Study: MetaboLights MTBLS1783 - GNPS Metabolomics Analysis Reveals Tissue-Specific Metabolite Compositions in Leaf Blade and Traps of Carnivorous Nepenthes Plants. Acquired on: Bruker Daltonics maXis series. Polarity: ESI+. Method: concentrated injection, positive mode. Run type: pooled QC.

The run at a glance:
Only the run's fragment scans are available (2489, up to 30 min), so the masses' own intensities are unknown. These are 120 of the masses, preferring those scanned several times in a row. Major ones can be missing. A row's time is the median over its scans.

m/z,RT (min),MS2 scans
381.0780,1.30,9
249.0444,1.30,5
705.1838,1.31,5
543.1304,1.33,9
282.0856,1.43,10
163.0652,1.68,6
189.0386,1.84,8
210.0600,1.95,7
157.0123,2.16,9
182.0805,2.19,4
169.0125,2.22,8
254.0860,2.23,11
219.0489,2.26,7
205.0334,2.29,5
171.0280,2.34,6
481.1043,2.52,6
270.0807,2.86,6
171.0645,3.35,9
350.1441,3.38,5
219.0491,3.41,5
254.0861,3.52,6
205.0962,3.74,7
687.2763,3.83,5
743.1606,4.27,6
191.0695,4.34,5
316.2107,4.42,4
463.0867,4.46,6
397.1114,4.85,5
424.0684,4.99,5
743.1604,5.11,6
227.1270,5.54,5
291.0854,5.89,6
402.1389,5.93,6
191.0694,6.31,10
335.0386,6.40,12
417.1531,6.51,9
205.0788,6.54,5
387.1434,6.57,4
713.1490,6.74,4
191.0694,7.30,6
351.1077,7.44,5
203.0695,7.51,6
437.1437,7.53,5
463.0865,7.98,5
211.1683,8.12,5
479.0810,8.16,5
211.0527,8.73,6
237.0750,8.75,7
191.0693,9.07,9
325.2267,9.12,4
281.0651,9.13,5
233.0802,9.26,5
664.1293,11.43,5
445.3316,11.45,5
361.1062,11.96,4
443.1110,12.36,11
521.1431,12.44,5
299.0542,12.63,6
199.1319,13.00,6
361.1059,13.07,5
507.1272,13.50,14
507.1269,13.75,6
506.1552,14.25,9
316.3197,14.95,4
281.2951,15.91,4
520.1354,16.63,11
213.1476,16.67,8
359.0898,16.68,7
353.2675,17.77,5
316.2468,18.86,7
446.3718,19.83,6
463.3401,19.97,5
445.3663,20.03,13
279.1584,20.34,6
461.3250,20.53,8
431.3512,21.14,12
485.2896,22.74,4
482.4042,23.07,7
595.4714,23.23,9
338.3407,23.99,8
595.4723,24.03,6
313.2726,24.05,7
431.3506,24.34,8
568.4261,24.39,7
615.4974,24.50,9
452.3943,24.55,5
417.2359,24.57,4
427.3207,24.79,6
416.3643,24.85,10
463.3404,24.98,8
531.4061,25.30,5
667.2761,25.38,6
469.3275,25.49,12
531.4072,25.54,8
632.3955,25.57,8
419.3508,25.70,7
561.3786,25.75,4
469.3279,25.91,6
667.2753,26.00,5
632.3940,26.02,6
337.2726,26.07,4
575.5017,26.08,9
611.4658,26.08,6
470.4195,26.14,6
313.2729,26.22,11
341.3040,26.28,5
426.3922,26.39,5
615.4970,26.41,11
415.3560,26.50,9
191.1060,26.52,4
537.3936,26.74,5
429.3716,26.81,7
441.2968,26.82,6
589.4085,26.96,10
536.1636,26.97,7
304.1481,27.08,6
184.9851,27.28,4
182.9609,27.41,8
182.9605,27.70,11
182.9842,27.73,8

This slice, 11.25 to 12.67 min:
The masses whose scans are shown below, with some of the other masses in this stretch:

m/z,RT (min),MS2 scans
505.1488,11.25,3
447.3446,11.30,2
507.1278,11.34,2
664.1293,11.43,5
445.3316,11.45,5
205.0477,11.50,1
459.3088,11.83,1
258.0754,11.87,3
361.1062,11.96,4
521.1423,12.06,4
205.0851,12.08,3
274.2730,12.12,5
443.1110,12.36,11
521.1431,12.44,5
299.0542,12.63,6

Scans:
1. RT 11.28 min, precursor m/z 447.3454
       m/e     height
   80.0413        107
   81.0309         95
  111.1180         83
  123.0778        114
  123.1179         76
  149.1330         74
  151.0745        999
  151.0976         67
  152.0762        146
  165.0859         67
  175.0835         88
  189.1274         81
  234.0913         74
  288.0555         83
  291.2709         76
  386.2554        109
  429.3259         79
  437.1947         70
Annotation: C28H47O4+; most likely C28H46O4 as [M+H]+. No structure assigned. (p = 0.78). Likely class: Prenol lipids.
Structure candidates for C28H46O4 [M+H]+, most likely first: 13'-Carboxy-gamma-tocopherol, Cc1c(O)cc2c(c1C)OC(C)(CCCC(C)CCCC(C)CCCC(C)C(=O)O)CC2 (0.21) | something else (0.79)
Peak assignments: m/z 189.1274 C13H17O+ | m/z 151.0745 C9H11O2+ | m/z 149.1330 C11H17+

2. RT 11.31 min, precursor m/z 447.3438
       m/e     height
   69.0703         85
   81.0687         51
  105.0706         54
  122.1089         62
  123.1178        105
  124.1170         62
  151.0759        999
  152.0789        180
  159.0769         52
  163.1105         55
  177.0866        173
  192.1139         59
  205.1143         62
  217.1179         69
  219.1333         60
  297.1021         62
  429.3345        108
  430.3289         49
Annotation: C28H47O4+; most likely C28H46O4 as [M+H]+. No structure assigned. A better scan would help confirm this. (p = 0.74).
Structure candidates for C28H46O4 [M+H]+, most likely first: 13'-Carboxy-gamma-tocopherol, Cc1c(O)cc2c(c1C)OC(C)(CCCC(C)CCCC(C)CCCC(C)C(=O)O)CC2 (0.13) | something else (0.87)
Peak assignments: m/z 429.3345 C28H45O3+ loss of H2O | m/z 151.0759 C9H11O2+ | m/z 105.0706 C8H9+ | m/z 69.0703 C5H9+

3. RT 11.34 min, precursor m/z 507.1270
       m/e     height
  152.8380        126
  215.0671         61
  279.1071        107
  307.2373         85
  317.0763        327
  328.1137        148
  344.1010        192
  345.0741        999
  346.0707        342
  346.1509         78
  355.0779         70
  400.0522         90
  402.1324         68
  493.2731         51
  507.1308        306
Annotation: Precursor loses C6H10O5 to 345.0741. No confident formula. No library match.

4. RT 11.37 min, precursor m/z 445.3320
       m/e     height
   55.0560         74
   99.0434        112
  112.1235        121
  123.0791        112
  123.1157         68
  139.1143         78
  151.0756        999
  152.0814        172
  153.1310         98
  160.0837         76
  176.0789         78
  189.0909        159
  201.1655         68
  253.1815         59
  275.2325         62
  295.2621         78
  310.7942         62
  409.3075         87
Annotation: The ion is C28H45O4+. A better scan would help confirm this. (p = 0.90).
Peak assignments: m/z 295.2621 C19H35O2+ | m/z 189.0909 C12H13O2+ | m/z 151.0756 C9H11O2+ | m/z 123.1157 C9H15+ | m/z 99.0434 C5H7O2+

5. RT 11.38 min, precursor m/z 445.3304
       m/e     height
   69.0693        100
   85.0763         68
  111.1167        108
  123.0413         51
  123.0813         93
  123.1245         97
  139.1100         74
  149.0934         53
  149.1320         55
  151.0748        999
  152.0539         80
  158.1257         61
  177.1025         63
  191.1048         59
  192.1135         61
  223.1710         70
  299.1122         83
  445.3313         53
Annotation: Tentative composition C28H45O4+. (p = 0.70).
Peak assignments: m/z 445.3313 C28H45O4+ (precursor) | m/z 151.0748 C9H11O2+ | m/z 149.1320 C11H17+ | m/z 123.0813 C8H11O+ | m/z 111.1167 C8H15+ | m/z 69.0693 C5H9+

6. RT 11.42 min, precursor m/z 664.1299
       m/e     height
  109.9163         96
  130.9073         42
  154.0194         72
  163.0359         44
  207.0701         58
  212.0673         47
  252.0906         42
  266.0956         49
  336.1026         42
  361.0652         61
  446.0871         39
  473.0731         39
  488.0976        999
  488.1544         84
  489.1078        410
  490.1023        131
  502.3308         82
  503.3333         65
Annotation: Tentative composition C32H26NO15+. (p = 0.67).
Peak assignments: m/z 488.0976 C26H18NO9+ | m/z 336.1026 C23H14NO2+ | m/z 266.0956 C20H12N+

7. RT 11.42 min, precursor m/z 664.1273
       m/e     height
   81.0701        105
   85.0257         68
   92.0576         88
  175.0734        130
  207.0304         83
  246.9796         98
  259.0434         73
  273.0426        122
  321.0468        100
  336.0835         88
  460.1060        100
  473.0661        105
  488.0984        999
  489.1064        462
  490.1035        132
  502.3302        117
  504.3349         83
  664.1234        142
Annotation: Precursor loses C6H8O6 to 488.0984. Small ions: 81.0701 C6H9+. No confident formula. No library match.

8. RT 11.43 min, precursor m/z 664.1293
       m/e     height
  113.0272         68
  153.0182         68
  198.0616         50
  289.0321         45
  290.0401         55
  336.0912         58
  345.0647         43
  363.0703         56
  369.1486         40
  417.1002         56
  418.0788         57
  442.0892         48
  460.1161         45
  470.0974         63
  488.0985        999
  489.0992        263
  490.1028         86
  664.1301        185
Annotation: Tentative composition C32H26NO15+. (p = 0.67).
Peak assignments: m/z 664.1301 C32H26NO15+ (precursor) | m/z 488.0985 C26H18NO9+ | m/z 460.1161 C29H18NO5+ | m/z 363.0703 C17H15O9+ | m/z 198.0616 C5H12NO7+ | m/z 153.0182 C7H5O4+

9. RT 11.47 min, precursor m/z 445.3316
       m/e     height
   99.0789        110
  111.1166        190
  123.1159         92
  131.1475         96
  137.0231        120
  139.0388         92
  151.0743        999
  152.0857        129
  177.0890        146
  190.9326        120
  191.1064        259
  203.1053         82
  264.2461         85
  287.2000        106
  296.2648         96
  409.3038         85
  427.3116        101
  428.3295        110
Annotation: Tentative composition C28H45O4+. A better scan would help confirm this. (p = 0.80).
Peak assignments: m/z 428.3295 C28H44O3+• | m/z 287.2000 C19H27O2+ | m/z 191.1064 C12H15O2+ | m/z 151.0743 C9H11O2+ | m/z 139.0388 C7H7O3+ | m/z 137.0231 C7H5O3+ | m/z 123.1159 C9H15+ | m/z 111.1166 C8H15+

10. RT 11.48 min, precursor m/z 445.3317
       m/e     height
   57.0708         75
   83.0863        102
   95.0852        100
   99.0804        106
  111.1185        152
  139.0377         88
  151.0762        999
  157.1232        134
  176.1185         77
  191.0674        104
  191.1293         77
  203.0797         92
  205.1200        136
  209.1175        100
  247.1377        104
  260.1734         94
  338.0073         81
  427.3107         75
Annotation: Tentative composition C28H45O4+. A better scan would help confirm this. (p = 0.83).
Peak assignments: m/z 209.1175 C12H17O3+ | m/z 151.0762 C9H11O2+ | m/z 99.0804 C6H11O+ | m/z 95.0852 C7H11+ | m/z 83.0863 C6H11+ | m/z 57.0708 C4H9+

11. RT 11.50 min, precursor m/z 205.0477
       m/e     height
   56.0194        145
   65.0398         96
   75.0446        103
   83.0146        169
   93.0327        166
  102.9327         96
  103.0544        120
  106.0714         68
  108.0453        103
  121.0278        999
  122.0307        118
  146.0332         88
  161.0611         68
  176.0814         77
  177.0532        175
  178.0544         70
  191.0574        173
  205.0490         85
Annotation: C11H9O4+; most likely C11H8O4 as [M+H]+. No structure assigned. A better scan would help confirm this. (p = 0.83).
Structure candidates for C11H8O4 [M+H]+, most likely first: Droserone, CC1=C(O)C(=O)c2c(O)cccc2C1=O (0.14) | 3,6-dihydroxy-2-methylnaphthalene-1,4-dione, CC1=C(O)C(=O)c2cc(O)ccc2C1=O (0.06) | something else (0.80)
Peak assignments: m/z 205.0490 C11H9O4+ (precursor) | m/z 121.0278 C7H5O2+ loss of C4H4O2 | m/z 103.0544 C8H7+ | m/z 93.0327 C6H5O+

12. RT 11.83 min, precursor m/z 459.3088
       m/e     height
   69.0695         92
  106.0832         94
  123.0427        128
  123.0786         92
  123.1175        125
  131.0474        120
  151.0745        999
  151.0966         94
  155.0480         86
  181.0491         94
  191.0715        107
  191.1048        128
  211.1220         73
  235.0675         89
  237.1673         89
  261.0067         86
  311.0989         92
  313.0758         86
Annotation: Tentative composition C28H43O5+. (p = 0.79).
Structure candidates for C28H42O5 [M+H]+, most likely first: COc1c(C)cc(O)cc1CC=C(C)CC(=O)C=C(C)CCCC(C)C(=O)CCC(C)(C)O (0.24) | something else (0.76)
Peak assignments: m/z 181.0491 C9H9O4+ | m/z 151.0966 C6H15O4+ | m/z 151.0745 C9H11O2+ | m/z 123.1175 C9H15+ | m/z 69.0695 C5H9+

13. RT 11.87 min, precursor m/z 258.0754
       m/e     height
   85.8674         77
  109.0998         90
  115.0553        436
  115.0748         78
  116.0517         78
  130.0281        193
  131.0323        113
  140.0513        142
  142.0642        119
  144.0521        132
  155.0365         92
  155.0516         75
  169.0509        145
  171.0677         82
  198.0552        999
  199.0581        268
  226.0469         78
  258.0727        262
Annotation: C14H12NO4+; most likely C14H11NO4 as [M+H]+. No structure assigned. A better scan would help confirm this. (p = 0.83).
Peak assignments: m/z 198.0552 C12H8NO2+ loss of C2H4O2 | m/z 142.0642 C10H8N+

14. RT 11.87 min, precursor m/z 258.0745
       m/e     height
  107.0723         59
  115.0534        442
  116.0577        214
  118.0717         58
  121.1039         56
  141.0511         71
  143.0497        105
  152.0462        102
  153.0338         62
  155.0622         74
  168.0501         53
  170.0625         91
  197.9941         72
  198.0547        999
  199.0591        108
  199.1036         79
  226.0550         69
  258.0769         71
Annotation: C14H12NO4+; most likely C14H11NO4 as [M+H]+. No structure assigned. A better scan would help confirm this. (p = 0.83).
Peak assignments: m/z 258.0769 C14H12NO4+ (precursor) | m/z 198.0547 C12H8NO2+ loss of C2H4O2 | m/z 152.0462 C8H8O3+• | m/z 143.0497 C10H7O+ | m/z 115.0534 C9H7+

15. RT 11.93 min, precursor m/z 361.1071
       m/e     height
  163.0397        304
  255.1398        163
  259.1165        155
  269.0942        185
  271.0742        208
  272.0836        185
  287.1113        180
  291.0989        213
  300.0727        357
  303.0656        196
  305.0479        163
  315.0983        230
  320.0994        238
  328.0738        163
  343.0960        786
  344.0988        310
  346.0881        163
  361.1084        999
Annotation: The ion is C22H17O5+. A better scan would help confirm this.

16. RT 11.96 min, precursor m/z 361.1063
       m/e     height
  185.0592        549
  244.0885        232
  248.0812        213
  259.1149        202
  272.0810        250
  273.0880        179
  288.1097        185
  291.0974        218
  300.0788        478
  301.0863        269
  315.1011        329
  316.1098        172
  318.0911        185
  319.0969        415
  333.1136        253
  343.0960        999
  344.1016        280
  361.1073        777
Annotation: Tentative composition C22H17O5+. (p = 0.89).
Structure candidates for C22H16O5 [M+H]+, most likely first: Cc1c(O)ccc2c1Oc1c(ccc(O)c1C)C21OC(=O)c2ccccc21 (0.14) | 2-(3-hydroxy-6-oxoxanthen-9-yl)-4,5-dimethylbenzoic acid, Cc1cc(C(=O)O)c(-c2c3ccc(=O)cc-3oc3cc(O)ccc23)cc1C (0.04) | Cc1cc2c(cc1O)Oc1cc(O)c(C)cc1C21OC(=O)c2ccccc21 (0.04) | something else (0.78)
Peak assignments: m/z 361.1073 C22H17O5+ (precursor) | m/z 343.0960 C22H15O4+ loss of H2O | m/z 319.0969 C20H15O4+ loss of C2H2O | m/z 316.1098 C21H16O3+• | m/z 315.1011 C21H15O3+ loss of CH2O2 | m/z 301.0863 C20H13O3+ loss of C2H4O2 | m/z 300.0788 C20H12O3+• | m/z 244.0885 C18H12O+• | m/z 185.0592 C12H9O2+

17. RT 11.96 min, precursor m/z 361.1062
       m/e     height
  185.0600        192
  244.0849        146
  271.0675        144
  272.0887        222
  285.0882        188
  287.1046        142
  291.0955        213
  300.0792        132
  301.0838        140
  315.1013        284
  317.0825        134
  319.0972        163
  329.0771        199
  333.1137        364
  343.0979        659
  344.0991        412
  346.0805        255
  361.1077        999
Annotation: Tentative composition C22H17O5+.

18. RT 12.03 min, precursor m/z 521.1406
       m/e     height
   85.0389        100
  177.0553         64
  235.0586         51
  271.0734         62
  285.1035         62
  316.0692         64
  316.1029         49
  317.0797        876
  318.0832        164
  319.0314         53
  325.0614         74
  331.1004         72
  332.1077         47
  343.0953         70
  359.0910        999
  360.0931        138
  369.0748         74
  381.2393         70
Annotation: Precursor loses C6H10O5 to 359.0910. Small ions: 85.0389 C3H5N2O+. No confident formula. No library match.

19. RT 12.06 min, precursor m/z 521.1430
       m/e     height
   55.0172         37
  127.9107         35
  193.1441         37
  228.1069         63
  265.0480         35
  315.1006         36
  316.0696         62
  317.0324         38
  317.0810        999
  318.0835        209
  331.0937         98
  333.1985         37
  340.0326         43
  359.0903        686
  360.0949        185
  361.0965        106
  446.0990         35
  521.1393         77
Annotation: Precursor loses C6H10O5 to 359.0903. No confident formula. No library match.

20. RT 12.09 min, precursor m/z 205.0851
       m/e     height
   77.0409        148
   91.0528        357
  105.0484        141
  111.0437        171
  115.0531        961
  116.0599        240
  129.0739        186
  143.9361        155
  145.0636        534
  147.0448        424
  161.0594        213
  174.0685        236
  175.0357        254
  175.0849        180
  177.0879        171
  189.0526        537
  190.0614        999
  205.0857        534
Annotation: The ion is C12H13O3+. A better scan would help confirm this.

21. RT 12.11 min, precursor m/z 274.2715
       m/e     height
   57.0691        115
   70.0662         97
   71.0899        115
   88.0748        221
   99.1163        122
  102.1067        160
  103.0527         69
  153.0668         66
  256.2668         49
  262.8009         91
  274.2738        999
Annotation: Small ions: 57.0691 C4H9+. No confident formula. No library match.

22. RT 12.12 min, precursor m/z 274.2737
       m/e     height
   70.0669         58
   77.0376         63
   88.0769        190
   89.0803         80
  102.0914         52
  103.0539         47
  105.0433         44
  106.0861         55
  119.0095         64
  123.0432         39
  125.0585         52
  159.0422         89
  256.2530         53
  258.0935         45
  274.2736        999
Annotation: Tentative composition C16H36NO2+.

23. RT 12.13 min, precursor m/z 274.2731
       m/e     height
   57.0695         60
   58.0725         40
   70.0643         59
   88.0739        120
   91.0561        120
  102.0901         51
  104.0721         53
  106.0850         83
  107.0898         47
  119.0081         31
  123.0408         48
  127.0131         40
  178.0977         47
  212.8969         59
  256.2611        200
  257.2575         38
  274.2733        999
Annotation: The ion is C16H36NO2+.

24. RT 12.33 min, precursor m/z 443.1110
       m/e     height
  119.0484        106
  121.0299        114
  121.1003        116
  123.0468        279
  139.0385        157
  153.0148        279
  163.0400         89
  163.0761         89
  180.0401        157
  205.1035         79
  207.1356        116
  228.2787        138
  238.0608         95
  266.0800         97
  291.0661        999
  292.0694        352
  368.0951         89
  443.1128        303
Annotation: No confident formula. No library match.

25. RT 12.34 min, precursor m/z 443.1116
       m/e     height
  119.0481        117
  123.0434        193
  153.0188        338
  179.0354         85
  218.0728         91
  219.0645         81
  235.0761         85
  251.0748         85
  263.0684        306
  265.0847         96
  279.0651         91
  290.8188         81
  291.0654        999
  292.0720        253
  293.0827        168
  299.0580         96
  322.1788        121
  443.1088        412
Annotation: Tentative composition C26H19O7+. (p = 0.59).
Structure candidates for C26H18O7 [M+H]+, most likely first: COc1cc(C2CC(=O)Oc3ccc4c(=O)c(-c5ccccc5)coc4c32)cc2c1OCO2 (0.13) | COc1cc(C2CC(=O)Oc3ccc4c(c32)OC(=Cc2ccccc2)C4=O)cc2c1OCO2 (0.04) | something else (0.83)
Peak assignments: m/z 443.1088 C26H19O7+ (precursor) | m/z 292.0720 C18H12O4+• | m/z 291.0654 C18H11O4+ | m/z 279.0651 C17H11O4+ | m/z 265.0847 C17H13O3+ | m/z 235.0761 C16H11O2+ | m/z 219.0645 C12H11O4+ | m/z 153.0188 C7H5O4+ | m/z 123.0434 C7H7O2+ | m/z 119.0481 C8H7O+

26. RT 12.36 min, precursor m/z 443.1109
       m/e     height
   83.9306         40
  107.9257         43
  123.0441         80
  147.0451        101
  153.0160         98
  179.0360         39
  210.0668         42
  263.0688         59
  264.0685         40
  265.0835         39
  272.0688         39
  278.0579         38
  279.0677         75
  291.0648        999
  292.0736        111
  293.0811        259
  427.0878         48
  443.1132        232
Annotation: Tentative composition C26H19O7+. (p = 0.53).
Peak assignments: m/z 443.1132 C26H19O7+ (precursor) | m/z 293.0811 C18H13O4+ | m/z 292.0736 C18H12O4+• | m/z 291.0648 C18H11O4+ | m/z 123.0441 C7H7O2+

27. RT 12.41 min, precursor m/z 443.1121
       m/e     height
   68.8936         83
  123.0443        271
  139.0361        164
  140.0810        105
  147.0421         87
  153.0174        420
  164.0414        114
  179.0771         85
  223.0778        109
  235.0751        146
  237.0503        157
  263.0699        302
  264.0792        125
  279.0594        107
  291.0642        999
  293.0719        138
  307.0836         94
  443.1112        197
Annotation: Small ions: 140.0810 C6H10N3O+, 123.0443 C7H7O2+. No confident formula. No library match.

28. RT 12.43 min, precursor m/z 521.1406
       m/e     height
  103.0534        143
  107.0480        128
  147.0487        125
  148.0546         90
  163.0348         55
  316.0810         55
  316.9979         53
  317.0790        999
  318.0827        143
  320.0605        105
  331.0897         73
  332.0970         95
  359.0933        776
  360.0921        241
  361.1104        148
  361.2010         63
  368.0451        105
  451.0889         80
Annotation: Small ions: 103.0534 C8H7+. No confident formula. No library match.

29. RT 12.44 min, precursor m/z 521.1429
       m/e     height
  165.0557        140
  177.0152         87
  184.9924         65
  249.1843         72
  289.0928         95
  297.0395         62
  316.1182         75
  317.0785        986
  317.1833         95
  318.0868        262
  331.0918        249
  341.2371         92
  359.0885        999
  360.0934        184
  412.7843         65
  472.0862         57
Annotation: No confident formula. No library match.

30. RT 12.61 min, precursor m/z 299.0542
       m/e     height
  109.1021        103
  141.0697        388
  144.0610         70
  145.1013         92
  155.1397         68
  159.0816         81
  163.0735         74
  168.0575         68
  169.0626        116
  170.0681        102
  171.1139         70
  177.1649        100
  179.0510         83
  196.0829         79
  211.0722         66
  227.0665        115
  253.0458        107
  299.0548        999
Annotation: Tentative composition C16H11O6+. A better scan would help confirm this.

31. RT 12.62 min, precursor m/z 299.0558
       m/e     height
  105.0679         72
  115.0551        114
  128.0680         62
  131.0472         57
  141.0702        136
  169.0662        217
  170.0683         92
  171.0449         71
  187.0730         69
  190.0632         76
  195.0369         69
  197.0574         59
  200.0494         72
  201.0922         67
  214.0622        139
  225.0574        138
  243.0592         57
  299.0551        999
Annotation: Precursor loses C2H2O3 to 225.0574. Small ions: 141.0702 C11H9+. No confident formula. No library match.

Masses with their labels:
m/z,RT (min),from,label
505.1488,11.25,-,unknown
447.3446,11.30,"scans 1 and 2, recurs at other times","probably C28H46O4 [M+H]+ (perhaps background, or a peak's tail)"
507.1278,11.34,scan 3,unknown
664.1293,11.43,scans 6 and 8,tentatively C32H26NO15+
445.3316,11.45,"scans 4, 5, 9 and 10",probably C28H45O4+
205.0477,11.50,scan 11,probably C11H8O4 [M+H]+
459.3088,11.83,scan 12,tentatively C28H43O5+
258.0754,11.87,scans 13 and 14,probably C14H11NO4 [M+H]+
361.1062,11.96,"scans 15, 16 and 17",probably C22H17O5+
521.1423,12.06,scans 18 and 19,unknown
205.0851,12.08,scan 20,probably C12H13O3+
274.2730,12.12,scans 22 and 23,tentatively C16H36NO2+
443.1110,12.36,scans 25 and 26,tentatively C26H19O7+
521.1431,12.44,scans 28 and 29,unknown
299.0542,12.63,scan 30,tentatively C16H11O6+